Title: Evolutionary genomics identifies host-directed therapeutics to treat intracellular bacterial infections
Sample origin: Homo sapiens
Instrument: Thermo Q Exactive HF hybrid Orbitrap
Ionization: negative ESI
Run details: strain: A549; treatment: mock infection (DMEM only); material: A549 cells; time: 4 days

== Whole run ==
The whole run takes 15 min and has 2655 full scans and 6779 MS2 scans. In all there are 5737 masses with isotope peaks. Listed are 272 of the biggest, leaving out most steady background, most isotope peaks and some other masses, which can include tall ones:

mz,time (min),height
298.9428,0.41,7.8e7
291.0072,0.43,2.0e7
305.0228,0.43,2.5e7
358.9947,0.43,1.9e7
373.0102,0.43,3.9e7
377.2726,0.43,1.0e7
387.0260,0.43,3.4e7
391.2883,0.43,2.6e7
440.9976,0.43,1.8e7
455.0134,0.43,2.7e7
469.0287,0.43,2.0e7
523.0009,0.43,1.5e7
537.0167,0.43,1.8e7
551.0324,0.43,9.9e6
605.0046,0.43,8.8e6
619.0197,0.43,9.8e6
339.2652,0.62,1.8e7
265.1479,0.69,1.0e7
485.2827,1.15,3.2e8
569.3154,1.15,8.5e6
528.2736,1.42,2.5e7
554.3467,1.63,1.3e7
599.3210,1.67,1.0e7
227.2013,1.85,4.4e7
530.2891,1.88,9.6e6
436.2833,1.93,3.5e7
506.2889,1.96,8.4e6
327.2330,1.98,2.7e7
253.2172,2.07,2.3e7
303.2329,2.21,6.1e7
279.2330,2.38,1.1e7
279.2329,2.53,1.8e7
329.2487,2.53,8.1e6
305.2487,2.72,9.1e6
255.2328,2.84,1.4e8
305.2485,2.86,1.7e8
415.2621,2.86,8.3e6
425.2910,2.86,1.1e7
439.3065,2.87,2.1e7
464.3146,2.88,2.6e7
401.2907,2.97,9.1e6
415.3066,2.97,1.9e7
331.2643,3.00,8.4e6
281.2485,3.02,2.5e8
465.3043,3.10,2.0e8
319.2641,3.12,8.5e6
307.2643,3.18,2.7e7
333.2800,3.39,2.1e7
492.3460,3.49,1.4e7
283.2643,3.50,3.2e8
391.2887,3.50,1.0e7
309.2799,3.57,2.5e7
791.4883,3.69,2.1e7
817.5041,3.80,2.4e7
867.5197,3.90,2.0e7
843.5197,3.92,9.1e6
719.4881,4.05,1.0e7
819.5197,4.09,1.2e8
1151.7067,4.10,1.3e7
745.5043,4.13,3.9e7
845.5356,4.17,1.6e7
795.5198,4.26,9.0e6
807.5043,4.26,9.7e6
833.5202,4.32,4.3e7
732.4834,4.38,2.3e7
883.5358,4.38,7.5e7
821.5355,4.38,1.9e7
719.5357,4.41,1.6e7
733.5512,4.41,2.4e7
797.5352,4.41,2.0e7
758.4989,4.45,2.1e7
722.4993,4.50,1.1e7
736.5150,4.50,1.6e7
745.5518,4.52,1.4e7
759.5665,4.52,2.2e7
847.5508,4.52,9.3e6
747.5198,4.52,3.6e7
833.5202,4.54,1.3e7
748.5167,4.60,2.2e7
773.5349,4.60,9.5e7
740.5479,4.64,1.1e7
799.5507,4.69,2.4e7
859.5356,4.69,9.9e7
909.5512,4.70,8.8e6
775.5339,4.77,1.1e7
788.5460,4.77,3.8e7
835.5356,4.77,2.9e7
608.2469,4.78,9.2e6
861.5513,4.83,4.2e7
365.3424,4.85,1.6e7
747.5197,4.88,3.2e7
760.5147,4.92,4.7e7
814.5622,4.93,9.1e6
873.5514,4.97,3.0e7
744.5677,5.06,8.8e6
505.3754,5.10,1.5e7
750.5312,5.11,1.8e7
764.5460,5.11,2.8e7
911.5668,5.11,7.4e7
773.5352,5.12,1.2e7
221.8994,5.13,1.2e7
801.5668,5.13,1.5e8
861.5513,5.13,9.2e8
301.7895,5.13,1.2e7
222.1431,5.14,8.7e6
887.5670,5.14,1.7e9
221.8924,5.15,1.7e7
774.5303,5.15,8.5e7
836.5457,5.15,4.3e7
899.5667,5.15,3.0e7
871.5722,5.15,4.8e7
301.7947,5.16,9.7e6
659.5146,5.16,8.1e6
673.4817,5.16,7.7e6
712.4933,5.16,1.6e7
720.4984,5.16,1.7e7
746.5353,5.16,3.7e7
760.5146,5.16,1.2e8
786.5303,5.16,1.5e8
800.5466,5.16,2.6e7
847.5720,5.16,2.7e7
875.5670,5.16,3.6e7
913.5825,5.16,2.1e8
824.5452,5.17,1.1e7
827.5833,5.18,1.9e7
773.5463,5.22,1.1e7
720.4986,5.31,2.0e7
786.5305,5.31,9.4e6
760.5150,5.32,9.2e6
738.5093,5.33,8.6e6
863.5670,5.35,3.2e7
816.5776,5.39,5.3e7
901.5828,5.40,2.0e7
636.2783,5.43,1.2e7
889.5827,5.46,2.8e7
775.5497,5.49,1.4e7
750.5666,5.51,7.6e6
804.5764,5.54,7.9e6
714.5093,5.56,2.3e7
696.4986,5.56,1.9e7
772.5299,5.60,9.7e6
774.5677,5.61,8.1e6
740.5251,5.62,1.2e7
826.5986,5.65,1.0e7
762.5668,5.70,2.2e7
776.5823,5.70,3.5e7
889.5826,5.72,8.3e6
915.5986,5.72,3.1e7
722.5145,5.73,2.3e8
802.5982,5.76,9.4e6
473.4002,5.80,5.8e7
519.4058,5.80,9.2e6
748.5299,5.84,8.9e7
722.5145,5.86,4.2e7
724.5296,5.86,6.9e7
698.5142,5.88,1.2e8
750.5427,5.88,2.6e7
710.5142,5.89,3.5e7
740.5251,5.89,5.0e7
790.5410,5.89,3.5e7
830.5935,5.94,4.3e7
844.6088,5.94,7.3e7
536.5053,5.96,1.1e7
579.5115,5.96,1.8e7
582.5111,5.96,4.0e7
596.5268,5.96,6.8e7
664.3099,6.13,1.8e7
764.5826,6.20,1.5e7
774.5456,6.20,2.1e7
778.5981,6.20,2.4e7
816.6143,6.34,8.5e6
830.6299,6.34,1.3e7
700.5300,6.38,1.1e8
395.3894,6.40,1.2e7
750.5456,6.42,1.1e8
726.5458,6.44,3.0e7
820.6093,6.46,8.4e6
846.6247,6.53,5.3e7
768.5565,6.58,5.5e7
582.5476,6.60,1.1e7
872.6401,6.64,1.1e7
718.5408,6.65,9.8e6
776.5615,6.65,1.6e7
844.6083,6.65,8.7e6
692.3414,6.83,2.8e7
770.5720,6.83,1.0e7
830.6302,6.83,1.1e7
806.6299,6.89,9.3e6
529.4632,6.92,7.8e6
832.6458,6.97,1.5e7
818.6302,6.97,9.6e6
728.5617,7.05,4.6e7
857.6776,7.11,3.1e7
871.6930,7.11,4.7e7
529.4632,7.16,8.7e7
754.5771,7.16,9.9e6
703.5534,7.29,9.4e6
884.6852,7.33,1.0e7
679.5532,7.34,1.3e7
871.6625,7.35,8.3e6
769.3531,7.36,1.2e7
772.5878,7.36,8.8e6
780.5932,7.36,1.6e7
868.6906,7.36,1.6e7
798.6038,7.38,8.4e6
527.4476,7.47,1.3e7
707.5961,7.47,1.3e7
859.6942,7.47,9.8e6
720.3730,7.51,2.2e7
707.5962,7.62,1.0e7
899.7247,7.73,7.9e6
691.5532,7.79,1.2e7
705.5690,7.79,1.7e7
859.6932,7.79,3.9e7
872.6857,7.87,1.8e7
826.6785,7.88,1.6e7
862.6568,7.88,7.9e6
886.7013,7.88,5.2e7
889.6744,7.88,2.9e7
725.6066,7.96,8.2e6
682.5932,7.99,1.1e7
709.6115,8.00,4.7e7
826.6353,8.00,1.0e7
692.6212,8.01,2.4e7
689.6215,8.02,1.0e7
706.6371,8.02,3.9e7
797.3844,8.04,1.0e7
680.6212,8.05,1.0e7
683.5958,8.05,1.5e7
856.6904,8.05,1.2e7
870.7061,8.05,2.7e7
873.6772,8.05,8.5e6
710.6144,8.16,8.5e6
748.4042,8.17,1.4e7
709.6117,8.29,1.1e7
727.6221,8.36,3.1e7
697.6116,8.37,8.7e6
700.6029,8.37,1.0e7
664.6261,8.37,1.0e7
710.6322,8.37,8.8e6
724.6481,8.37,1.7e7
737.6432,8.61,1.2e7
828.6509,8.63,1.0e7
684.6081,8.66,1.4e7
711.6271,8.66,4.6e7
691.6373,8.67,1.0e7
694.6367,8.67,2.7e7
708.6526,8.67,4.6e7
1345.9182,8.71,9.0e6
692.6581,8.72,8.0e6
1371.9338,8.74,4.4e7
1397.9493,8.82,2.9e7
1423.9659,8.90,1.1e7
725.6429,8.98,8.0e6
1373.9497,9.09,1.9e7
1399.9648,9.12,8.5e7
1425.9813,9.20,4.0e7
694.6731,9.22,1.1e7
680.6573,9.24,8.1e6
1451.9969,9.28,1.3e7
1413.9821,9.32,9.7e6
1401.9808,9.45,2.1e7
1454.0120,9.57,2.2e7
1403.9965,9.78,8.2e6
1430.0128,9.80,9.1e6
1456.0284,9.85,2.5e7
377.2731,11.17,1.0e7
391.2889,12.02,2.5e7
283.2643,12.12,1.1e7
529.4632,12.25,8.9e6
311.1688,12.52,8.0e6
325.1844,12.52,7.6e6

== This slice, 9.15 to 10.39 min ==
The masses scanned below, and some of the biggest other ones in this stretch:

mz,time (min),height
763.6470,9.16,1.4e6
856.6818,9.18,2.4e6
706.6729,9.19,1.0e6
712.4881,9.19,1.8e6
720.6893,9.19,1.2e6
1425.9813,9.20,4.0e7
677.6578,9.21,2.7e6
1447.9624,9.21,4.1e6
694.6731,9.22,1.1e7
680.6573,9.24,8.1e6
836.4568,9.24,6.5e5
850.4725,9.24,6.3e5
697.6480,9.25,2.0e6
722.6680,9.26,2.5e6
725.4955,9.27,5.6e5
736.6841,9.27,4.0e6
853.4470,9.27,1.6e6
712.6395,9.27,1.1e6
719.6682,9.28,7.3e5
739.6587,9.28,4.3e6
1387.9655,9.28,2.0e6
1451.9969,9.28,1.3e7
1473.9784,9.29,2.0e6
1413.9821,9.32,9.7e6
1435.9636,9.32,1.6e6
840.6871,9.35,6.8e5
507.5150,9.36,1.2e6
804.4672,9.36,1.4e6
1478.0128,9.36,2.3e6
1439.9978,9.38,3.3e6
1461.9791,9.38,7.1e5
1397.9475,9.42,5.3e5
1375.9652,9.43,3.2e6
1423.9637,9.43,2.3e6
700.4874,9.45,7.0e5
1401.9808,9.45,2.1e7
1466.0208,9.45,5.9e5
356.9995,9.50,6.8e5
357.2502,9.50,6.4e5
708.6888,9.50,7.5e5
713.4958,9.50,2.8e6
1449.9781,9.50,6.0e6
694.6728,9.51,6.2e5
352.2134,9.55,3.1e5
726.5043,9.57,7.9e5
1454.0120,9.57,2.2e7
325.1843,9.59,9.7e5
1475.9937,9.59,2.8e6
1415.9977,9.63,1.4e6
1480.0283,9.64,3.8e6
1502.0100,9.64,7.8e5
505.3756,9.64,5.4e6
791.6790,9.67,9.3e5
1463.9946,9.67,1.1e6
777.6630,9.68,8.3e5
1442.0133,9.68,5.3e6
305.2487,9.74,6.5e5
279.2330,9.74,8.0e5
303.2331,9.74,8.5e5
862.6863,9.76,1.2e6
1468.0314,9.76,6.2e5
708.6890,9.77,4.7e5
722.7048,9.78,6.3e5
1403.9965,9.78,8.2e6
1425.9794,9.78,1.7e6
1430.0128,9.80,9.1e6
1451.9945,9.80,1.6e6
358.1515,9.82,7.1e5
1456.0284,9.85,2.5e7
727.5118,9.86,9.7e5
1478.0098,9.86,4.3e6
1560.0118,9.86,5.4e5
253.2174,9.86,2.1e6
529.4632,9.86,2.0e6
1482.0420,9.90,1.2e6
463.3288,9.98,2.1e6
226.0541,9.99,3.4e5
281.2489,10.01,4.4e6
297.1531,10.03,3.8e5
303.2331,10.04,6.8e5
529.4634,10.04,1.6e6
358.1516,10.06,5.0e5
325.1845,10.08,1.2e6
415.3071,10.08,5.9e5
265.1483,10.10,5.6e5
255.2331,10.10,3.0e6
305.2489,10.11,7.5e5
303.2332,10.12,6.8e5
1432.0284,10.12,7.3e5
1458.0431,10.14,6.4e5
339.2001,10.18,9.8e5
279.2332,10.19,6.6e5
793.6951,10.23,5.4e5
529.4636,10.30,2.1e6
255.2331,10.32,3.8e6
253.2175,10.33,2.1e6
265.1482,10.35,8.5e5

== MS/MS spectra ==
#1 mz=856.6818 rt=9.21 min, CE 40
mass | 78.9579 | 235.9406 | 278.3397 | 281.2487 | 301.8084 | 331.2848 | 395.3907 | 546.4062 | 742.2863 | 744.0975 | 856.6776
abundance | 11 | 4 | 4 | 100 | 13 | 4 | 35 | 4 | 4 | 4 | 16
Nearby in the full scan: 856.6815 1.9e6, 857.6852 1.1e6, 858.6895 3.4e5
C49H95NO8P-; most likely C49H96NO8P as [M-H]-. No structure assigned. Estimated probability 0.96. Likely class: Glycerophospholipids.
Peak assignments: 856.6776 C49H95NO8P- precursor; 281.2487 C18H33O2-

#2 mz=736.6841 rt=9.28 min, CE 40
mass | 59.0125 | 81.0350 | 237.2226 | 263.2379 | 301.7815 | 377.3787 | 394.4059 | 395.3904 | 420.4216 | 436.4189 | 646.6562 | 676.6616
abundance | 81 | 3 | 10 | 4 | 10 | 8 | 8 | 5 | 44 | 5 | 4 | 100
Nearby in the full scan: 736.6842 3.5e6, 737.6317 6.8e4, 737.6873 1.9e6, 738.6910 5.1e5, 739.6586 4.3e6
The ion is C46H90NO5-. Estimated probability 1.00. Likely class: Sphingolipids.
Peak assignments: 676.6616 C44H86NO3-; 420.4216 C28H54NO-; 394.4059 C26H52NO-; 377.3787 C26H49O-; 263.2379 C18H31O-; 237.2226 C16H29O-

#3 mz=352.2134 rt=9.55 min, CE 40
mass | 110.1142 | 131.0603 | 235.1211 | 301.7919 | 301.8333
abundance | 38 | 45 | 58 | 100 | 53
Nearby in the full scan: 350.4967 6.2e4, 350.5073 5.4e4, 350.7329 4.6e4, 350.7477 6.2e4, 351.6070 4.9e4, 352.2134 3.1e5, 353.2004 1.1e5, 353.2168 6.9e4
Best ion formula, uncertain: C19H30NO5-. Some main peaks are unassigned, so the spectrum may be mixed.

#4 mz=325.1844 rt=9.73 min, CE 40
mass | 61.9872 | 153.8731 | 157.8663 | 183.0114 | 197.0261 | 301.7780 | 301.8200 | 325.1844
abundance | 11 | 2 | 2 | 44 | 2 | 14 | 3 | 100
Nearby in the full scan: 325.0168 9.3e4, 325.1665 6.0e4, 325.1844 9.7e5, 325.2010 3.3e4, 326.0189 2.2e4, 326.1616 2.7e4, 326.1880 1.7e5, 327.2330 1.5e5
The ion is C18H29O3S-. Estimated probability 0.98. Likely class: Benzene and substituted derivatives. A better scan would help confirm this.
Peak assignments: 325.1844 C18H29O3S- precursor; 183.0114 C8H7O3S-

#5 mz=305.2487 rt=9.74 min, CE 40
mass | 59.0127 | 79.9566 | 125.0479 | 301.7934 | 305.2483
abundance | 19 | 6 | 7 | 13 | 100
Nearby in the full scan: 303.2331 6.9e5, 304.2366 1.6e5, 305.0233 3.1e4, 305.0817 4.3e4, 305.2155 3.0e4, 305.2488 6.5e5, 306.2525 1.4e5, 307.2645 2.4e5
Best ion formula, uncertain: C20H33O2-.

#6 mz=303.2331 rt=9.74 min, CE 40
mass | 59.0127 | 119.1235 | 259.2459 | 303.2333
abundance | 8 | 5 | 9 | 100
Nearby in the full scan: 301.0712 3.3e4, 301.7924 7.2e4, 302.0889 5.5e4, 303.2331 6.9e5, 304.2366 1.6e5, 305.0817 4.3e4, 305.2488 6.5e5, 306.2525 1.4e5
The ion is C20H31O2-. A better scan would help confirm this.

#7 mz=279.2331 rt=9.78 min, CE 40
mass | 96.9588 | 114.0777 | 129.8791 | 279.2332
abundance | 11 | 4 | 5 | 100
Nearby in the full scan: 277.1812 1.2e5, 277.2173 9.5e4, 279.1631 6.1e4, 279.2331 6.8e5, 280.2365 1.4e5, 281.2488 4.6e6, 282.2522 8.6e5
Best ion formula, uncertain: C18H31O2-.

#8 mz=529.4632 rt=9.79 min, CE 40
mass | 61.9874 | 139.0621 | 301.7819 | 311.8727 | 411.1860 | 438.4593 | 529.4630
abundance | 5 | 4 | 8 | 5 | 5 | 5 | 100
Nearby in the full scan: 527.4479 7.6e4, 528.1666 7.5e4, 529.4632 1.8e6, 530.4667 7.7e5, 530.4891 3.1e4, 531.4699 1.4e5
Best ion formula, uncertain: C35H61O3-. A better scan would help confirm this.

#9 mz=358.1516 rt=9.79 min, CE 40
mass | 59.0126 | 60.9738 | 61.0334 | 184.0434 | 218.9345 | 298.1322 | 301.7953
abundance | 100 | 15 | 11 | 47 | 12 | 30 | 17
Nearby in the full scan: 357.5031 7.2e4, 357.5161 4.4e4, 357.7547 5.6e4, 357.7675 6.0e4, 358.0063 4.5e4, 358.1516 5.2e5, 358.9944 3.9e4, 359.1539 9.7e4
Best ion formula, uncertain: C16H24NO8-.

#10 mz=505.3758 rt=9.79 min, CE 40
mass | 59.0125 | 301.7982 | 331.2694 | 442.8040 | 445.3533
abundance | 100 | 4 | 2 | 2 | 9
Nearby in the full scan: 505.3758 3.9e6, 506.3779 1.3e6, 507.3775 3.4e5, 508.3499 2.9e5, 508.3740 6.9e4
Ranked ion formulas (unconfirmed): C28H49N4O4-, score 0.09.

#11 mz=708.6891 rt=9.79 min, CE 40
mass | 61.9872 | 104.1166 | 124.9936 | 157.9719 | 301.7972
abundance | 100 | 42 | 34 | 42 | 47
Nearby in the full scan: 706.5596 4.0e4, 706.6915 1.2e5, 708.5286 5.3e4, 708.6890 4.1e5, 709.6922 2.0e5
Best ion formula, uncertain: C45H90NO4-. Some main peaks are unassigned, so the spectrum may be mixed.

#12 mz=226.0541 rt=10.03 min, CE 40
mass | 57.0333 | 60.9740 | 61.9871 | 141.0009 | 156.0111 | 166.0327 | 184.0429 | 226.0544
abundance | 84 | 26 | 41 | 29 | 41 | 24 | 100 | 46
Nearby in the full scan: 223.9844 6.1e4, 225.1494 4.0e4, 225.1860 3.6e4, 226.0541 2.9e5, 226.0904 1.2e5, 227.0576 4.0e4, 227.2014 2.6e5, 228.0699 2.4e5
Precursor loses C2H2O to 184.0429, C2H4O2 to 166.0327.

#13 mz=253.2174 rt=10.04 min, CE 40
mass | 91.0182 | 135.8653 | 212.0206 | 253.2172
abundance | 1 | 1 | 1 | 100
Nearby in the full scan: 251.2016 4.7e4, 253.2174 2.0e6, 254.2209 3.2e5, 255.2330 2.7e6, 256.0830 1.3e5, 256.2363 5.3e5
Best ion formula, uncertain: C16H29O2-.

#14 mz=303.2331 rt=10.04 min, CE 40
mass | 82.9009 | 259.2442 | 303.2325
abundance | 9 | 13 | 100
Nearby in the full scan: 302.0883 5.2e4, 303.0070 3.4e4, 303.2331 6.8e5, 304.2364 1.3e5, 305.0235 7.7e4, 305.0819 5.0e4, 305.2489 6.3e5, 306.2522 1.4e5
Best ion formula, uncertain: C20H31O2-. A better scan would help confirm this.

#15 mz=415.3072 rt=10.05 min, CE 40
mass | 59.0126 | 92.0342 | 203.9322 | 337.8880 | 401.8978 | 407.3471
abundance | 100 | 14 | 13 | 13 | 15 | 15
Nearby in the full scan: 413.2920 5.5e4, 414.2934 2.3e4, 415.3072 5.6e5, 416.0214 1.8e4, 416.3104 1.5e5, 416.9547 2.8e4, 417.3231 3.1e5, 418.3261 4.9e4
Best ion formula, uncertain: C23H43O6-. A better scan would help confirm this.

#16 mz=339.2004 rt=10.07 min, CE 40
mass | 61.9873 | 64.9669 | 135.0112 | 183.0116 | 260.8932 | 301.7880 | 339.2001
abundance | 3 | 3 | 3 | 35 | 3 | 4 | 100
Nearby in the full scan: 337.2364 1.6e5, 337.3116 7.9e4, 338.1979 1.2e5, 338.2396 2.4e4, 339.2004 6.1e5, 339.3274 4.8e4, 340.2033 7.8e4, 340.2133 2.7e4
Best ion formula, uncertain: C19H31O3S-. Estimated probability 0.57.
Peak assignments: 339.2001 C19H31O3S- precursor; 183.0116 C8H7O3S-; 135.0112 C4H7O3S-

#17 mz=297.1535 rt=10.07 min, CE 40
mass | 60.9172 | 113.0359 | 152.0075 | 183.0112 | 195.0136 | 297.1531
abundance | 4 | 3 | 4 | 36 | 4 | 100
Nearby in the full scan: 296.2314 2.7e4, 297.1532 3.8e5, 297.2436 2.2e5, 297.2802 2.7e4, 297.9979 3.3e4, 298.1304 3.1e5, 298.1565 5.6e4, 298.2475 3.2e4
Likely C10-LAS, CCCCCCC(CCC)c1ccc(S(=O)(=O)O)cc1 or a close isomer (C16H26O3S, [M-H]-). Estimated probability 0.81. Likely class: Benzene and substituted derivatives.
Peak assignments: 297.1531 C16H25O3S- precursor; 183.0112 C8H7O3S-

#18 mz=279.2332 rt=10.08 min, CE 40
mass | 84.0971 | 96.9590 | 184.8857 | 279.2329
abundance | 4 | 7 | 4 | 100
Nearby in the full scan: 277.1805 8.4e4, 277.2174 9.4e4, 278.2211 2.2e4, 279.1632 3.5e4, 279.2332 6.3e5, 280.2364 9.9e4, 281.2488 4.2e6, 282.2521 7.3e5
Best ion formula, uncertain: C18H31O2-.

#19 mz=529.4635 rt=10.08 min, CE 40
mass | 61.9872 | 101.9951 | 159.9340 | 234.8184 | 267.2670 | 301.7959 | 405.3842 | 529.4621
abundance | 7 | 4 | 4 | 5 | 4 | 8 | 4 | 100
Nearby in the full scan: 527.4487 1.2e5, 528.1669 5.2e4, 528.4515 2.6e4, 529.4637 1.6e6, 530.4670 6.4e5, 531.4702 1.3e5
Best ion formula, uncertain: C35H61O3-. A better scan would help confirm this.

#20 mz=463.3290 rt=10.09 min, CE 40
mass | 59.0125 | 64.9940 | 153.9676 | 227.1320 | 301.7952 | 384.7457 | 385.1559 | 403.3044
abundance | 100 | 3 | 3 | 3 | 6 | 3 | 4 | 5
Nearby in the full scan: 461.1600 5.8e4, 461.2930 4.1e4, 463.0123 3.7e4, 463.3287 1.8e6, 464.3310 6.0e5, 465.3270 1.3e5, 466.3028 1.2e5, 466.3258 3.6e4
Best ion formula, uncertain: C24H47O8-. A better scan would help confirm this.

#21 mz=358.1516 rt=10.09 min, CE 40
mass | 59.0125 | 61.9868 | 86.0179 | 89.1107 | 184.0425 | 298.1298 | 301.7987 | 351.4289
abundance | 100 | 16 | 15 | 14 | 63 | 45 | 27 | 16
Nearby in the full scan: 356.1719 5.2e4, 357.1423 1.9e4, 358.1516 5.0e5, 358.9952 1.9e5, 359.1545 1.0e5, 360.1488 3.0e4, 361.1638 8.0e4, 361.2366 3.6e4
Best ion formula, uncertain: C16H24NO8-. Some main peaks are unassigned, so the spectrum may be mixed.

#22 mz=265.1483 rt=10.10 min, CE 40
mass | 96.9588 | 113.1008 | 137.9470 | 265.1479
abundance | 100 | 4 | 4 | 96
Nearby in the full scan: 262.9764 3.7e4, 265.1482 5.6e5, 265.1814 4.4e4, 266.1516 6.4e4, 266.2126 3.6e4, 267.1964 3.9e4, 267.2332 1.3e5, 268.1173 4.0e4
Best ion formula, uncertain: C12H25O4S-.

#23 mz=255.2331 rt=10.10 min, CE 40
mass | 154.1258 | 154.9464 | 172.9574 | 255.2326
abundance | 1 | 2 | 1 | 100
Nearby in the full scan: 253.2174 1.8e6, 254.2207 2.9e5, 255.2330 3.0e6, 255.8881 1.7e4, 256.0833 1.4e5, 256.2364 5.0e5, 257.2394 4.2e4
Best ion formula, uncertain: C16H31O2-.

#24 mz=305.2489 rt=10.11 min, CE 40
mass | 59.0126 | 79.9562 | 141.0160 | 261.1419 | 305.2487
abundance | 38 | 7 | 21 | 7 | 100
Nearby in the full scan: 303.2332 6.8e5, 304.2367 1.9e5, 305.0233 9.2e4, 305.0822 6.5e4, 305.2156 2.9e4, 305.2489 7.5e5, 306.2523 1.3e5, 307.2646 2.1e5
Best ion formula, uncertain: C20H33O2-. A better scan would help confirm this.

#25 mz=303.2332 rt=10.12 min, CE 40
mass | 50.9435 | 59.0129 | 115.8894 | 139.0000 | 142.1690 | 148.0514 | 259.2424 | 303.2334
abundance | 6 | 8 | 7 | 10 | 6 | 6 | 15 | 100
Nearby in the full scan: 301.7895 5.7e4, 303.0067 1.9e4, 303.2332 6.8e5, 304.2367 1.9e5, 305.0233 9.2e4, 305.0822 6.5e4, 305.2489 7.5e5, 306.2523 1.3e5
A weak lead: FA 20:4, C20H32O2, [M-H]-.

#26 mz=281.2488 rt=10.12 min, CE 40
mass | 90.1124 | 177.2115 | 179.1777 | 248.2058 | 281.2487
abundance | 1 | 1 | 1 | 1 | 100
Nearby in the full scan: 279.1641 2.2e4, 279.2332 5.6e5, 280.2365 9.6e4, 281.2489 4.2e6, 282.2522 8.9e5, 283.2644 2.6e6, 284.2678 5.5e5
Best ion formula, uncertain: C18H33O2-.

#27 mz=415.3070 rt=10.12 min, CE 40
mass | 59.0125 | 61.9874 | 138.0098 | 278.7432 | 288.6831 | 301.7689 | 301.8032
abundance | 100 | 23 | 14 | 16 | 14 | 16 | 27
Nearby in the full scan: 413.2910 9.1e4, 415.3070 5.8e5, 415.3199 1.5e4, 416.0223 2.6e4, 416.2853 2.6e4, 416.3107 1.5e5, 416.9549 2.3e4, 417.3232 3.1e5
Best ion formula, uncertain: C23H43O6-. A better scan would help confirm this.

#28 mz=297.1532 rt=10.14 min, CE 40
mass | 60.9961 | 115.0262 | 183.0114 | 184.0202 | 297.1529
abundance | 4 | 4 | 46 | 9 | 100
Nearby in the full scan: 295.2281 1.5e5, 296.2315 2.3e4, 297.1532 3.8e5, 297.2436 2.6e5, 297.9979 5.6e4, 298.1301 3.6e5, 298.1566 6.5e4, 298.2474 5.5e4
Best ion formula, uncertain: C16H25O3S-. Estimated probability 0.53.
Peak assignments: 297.1529 C16H25O3S- precursor; 184.0202 C8H8O3S-•; 183.0114 C8H7O3S-
Candidates for C16H26O3S [M-H]-, with the chance of each: 0.12 4-decan-3-ylbenzenesulfonic acid, CCCCCCCC(CC)c1ccc(S(=O)(=O)O)cc1; 0.88 not listed

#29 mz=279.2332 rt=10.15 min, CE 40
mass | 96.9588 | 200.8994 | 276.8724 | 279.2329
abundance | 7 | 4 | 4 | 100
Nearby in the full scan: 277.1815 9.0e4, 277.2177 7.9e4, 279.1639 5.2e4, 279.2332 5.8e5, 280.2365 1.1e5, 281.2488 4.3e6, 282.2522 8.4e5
Best ion formula, uncertain: C18H31O2-.

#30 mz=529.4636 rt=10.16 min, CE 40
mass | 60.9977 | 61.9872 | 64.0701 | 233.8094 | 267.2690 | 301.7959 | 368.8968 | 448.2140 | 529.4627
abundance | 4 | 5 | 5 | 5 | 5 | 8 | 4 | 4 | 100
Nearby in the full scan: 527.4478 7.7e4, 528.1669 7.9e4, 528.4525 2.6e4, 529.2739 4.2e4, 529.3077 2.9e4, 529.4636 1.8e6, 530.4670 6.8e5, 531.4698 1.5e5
Best ion formula, uncertain: C35H61O3-. A better scan would help confirm this.

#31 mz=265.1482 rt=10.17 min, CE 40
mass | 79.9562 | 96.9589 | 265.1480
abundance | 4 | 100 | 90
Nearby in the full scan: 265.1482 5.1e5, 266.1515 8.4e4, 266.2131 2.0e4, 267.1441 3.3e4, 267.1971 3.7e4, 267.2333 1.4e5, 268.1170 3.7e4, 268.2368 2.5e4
The ion is C12H25O4S-. A better scan would help confirm this.

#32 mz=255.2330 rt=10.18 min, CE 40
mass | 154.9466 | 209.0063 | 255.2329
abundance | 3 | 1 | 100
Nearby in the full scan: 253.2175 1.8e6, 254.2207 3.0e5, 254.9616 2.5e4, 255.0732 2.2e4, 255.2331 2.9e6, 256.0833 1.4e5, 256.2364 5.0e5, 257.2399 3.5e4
Best ion formula, uncertain: C16H31O2-. A better scan would help confirm this.

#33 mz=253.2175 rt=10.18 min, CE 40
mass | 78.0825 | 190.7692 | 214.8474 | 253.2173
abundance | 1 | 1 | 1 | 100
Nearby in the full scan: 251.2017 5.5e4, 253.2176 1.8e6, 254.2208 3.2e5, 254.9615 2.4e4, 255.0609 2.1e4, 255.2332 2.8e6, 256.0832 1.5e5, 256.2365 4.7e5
Best ion formula, uncertain: C16H29O2-.

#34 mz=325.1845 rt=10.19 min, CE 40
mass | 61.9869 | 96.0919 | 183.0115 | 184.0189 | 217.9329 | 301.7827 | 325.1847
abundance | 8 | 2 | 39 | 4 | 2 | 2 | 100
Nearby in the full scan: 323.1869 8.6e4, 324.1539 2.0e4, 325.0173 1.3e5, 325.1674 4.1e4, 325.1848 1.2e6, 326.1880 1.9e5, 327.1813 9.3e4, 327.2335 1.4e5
The ion is C18H29O3S-. Estimated probability 0.98. Likely class: Benzene and substituted derivatives. A better scan would help confirm this.
Peak assignments: 325.1847 C18H29O3S- precursor; 183.0115 C8H7O3S-

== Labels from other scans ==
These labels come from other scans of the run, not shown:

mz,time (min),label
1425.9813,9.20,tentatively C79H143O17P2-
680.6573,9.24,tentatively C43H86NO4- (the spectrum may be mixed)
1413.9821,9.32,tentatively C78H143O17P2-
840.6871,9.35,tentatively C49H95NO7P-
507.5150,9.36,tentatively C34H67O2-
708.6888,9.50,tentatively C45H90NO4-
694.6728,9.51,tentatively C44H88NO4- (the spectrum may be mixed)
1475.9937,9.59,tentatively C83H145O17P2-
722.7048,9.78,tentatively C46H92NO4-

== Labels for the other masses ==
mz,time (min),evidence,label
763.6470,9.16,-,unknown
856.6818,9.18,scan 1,probably C49H96NO8P [M-H]-
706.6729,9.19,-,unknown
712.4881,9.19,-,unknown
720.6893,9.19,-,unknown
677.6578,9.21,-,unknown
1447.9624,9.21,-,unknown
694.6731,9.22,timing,probably [M+CH3COO]- of the molecule that gives 680.6573 (tentatively C42H85NO2)
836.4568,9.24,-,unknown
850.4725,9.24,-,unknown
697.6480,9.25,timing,probably [M+NO3]- of the molecule that gives 680.6573 (tentatively C42H85NO2)
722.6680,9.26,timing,probably [M+HCOO]- of the molecule that gives 736.6841 (C44H87NO3)
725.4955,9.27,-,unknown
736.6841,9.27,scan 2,"C46H90NO5-, which with 722.6680, 712.6395 and 739.6587 fits [M+CH3COO]- of C44H87NO3"
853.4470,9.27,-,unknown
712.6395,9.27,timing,probably [M+Cl]- of the molecule that gives 736.6841 (C44H87NO3)
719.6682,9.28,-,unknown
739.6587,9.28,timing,probably [M+NO3]- of the molecule that gives 736.6841 (C44H87NO3)
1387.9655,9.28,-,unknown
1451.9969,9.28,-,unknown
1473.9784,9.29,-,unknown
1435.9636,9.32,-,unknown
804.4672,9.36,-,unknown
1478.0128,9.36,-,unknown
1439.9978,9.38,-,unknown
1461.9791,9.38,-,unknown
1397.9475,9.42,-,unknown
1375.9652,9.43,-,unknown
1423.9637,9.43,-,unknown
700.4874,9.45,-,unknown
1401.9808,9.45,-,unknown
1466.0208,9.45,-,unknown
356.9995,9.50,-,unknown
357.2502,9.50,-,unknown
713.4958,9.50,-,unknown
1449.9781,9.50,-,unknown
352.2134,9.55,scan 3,tentatively C19H30NO5- (the spectrum may be mixed)
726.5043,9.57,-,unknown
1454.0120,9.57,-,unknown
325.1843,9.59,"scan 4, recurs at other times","probably C18H29O3S- (perhaps background, or a peak's tail)"
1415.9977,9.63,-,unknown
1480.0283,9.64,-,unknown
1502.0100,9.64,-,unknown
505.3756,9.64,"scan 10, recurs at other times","unknown (perhaps background, or a peak's tail)"
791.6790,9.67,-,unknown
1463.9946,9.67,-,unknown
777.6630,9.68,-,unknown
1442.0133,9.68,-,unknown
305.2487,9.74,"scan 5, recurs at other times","tentatively C20H33O2- (perhaps background, or a peak's tail)"
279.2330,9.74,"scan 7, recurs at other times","tentatively C18H31O2- (perhaps background, or a peak's tail)"
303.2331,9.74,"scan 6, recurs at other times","probably C20H31O2- (perhaps background, or a peak's tail)"
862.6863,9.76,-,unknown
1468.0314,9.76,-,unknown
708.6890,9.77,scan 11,tentatively C45H90NO4- (the spectrum may be mixed)
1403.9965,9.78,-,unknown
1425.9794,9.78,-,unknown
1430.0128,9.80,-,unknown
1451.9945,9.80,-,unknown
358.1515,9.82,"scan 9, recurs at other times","tentatively C16H24NO8- (perhaps background, or a peak's tail)"
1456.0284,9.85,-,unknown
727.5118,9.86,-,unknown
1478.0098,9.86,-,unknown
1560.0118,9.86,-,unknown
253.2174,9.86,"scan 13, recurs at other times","tentatively C16H29O2- (perhaps background, or a peak's tail)"
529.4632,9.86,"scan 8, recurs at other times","tentatively C35H61O3- (perhaps background, or a peak's tail)"
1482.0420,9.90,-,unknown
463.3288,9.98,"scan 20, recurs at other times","tentatively C24H47O8- (perhaps background, or a peak's tail)"
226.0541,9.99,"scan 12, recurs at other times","unknown (perhaps background, or a peak's tail)"
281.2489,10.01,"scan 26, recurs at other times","tentatively C18H33O2- (perhaps background, or a peak's tail)"
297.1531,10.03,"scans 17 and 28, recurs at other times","likely C10-LAS or an isomer, C16H26O3S [M-H]-, usually a lab contaminant (perhaps background, or a peak's tail)"
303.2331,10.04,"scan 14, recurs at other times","tentatively C20H31O2- (perhaps background, or a peak's tail)"
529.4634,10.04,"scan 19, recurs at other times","tentatively C35H61O3- (perhaps background, or a peak's tail)"
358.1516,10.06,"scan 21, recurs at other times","tentatively C16H24NO8- (the spectrum may be mixed) (perhaps background, or a peak's tail)"
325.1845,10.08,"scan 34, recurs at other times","probably C18H29O3S- (perhaps background, or a peak's tail)"
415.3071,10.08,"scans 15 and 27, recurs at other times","tentatively C23H43O6- (perhaps background, or a peak's tail)"
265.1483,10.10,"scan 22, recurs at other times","tentatively C12H25O4S- (perhaps background, or a peak's tail)"
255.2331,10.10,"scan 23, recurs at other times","tentatively C16H31O2- (perhaps background, or a peak's tail)"
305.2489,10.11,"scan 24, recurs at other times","tentatively C20H33O2- (perhaps background, or a peak's tail)"
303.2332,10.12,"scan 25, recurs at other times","tentatively FA 20:4, C20H32O2 [M-H]- (perhaps background, or a peak's tail)"
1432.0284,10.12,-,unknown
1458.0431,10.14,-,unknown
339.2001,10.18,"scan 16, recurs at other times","tentatively C19H31O3S- (perhaps background, or a peak's tail)"
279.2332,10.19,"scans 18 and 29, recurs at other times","tentatively C18H31O2- (perhaps background, or a peak's tail)"
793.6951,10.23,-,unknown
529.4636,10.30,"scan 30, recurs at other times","tentatively C35H61O3- (perhaps background, or a peak's tail)"
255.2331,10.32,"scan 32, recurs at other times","tentatively C16H31O2- (perhaps background, or a peak's tail)"
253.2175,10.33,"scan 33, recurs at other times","tentatively C16H29O2- (perhaps background, or a peak's tail)"
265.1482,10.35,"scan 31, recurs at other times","probably C12H25O4S- (perhaps background, or a peak's tail)"

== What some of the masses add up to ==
- At 9.24 min, 3 masses probably come from one molecule, C42H85NO2: 680.6573 [M+HCOO]-, 694.6731 [M+CH3COO]- and 697.6480 [M+NO3]-.
- At 9.27 min, 4 masses probably come from one molecule, C44H87NO3: 736.6841 [M+CH3COO]-, 722.6680 [M+HCOO]-, 712.6395 [M+Cl]- and 739.6587 [M+NO3]-.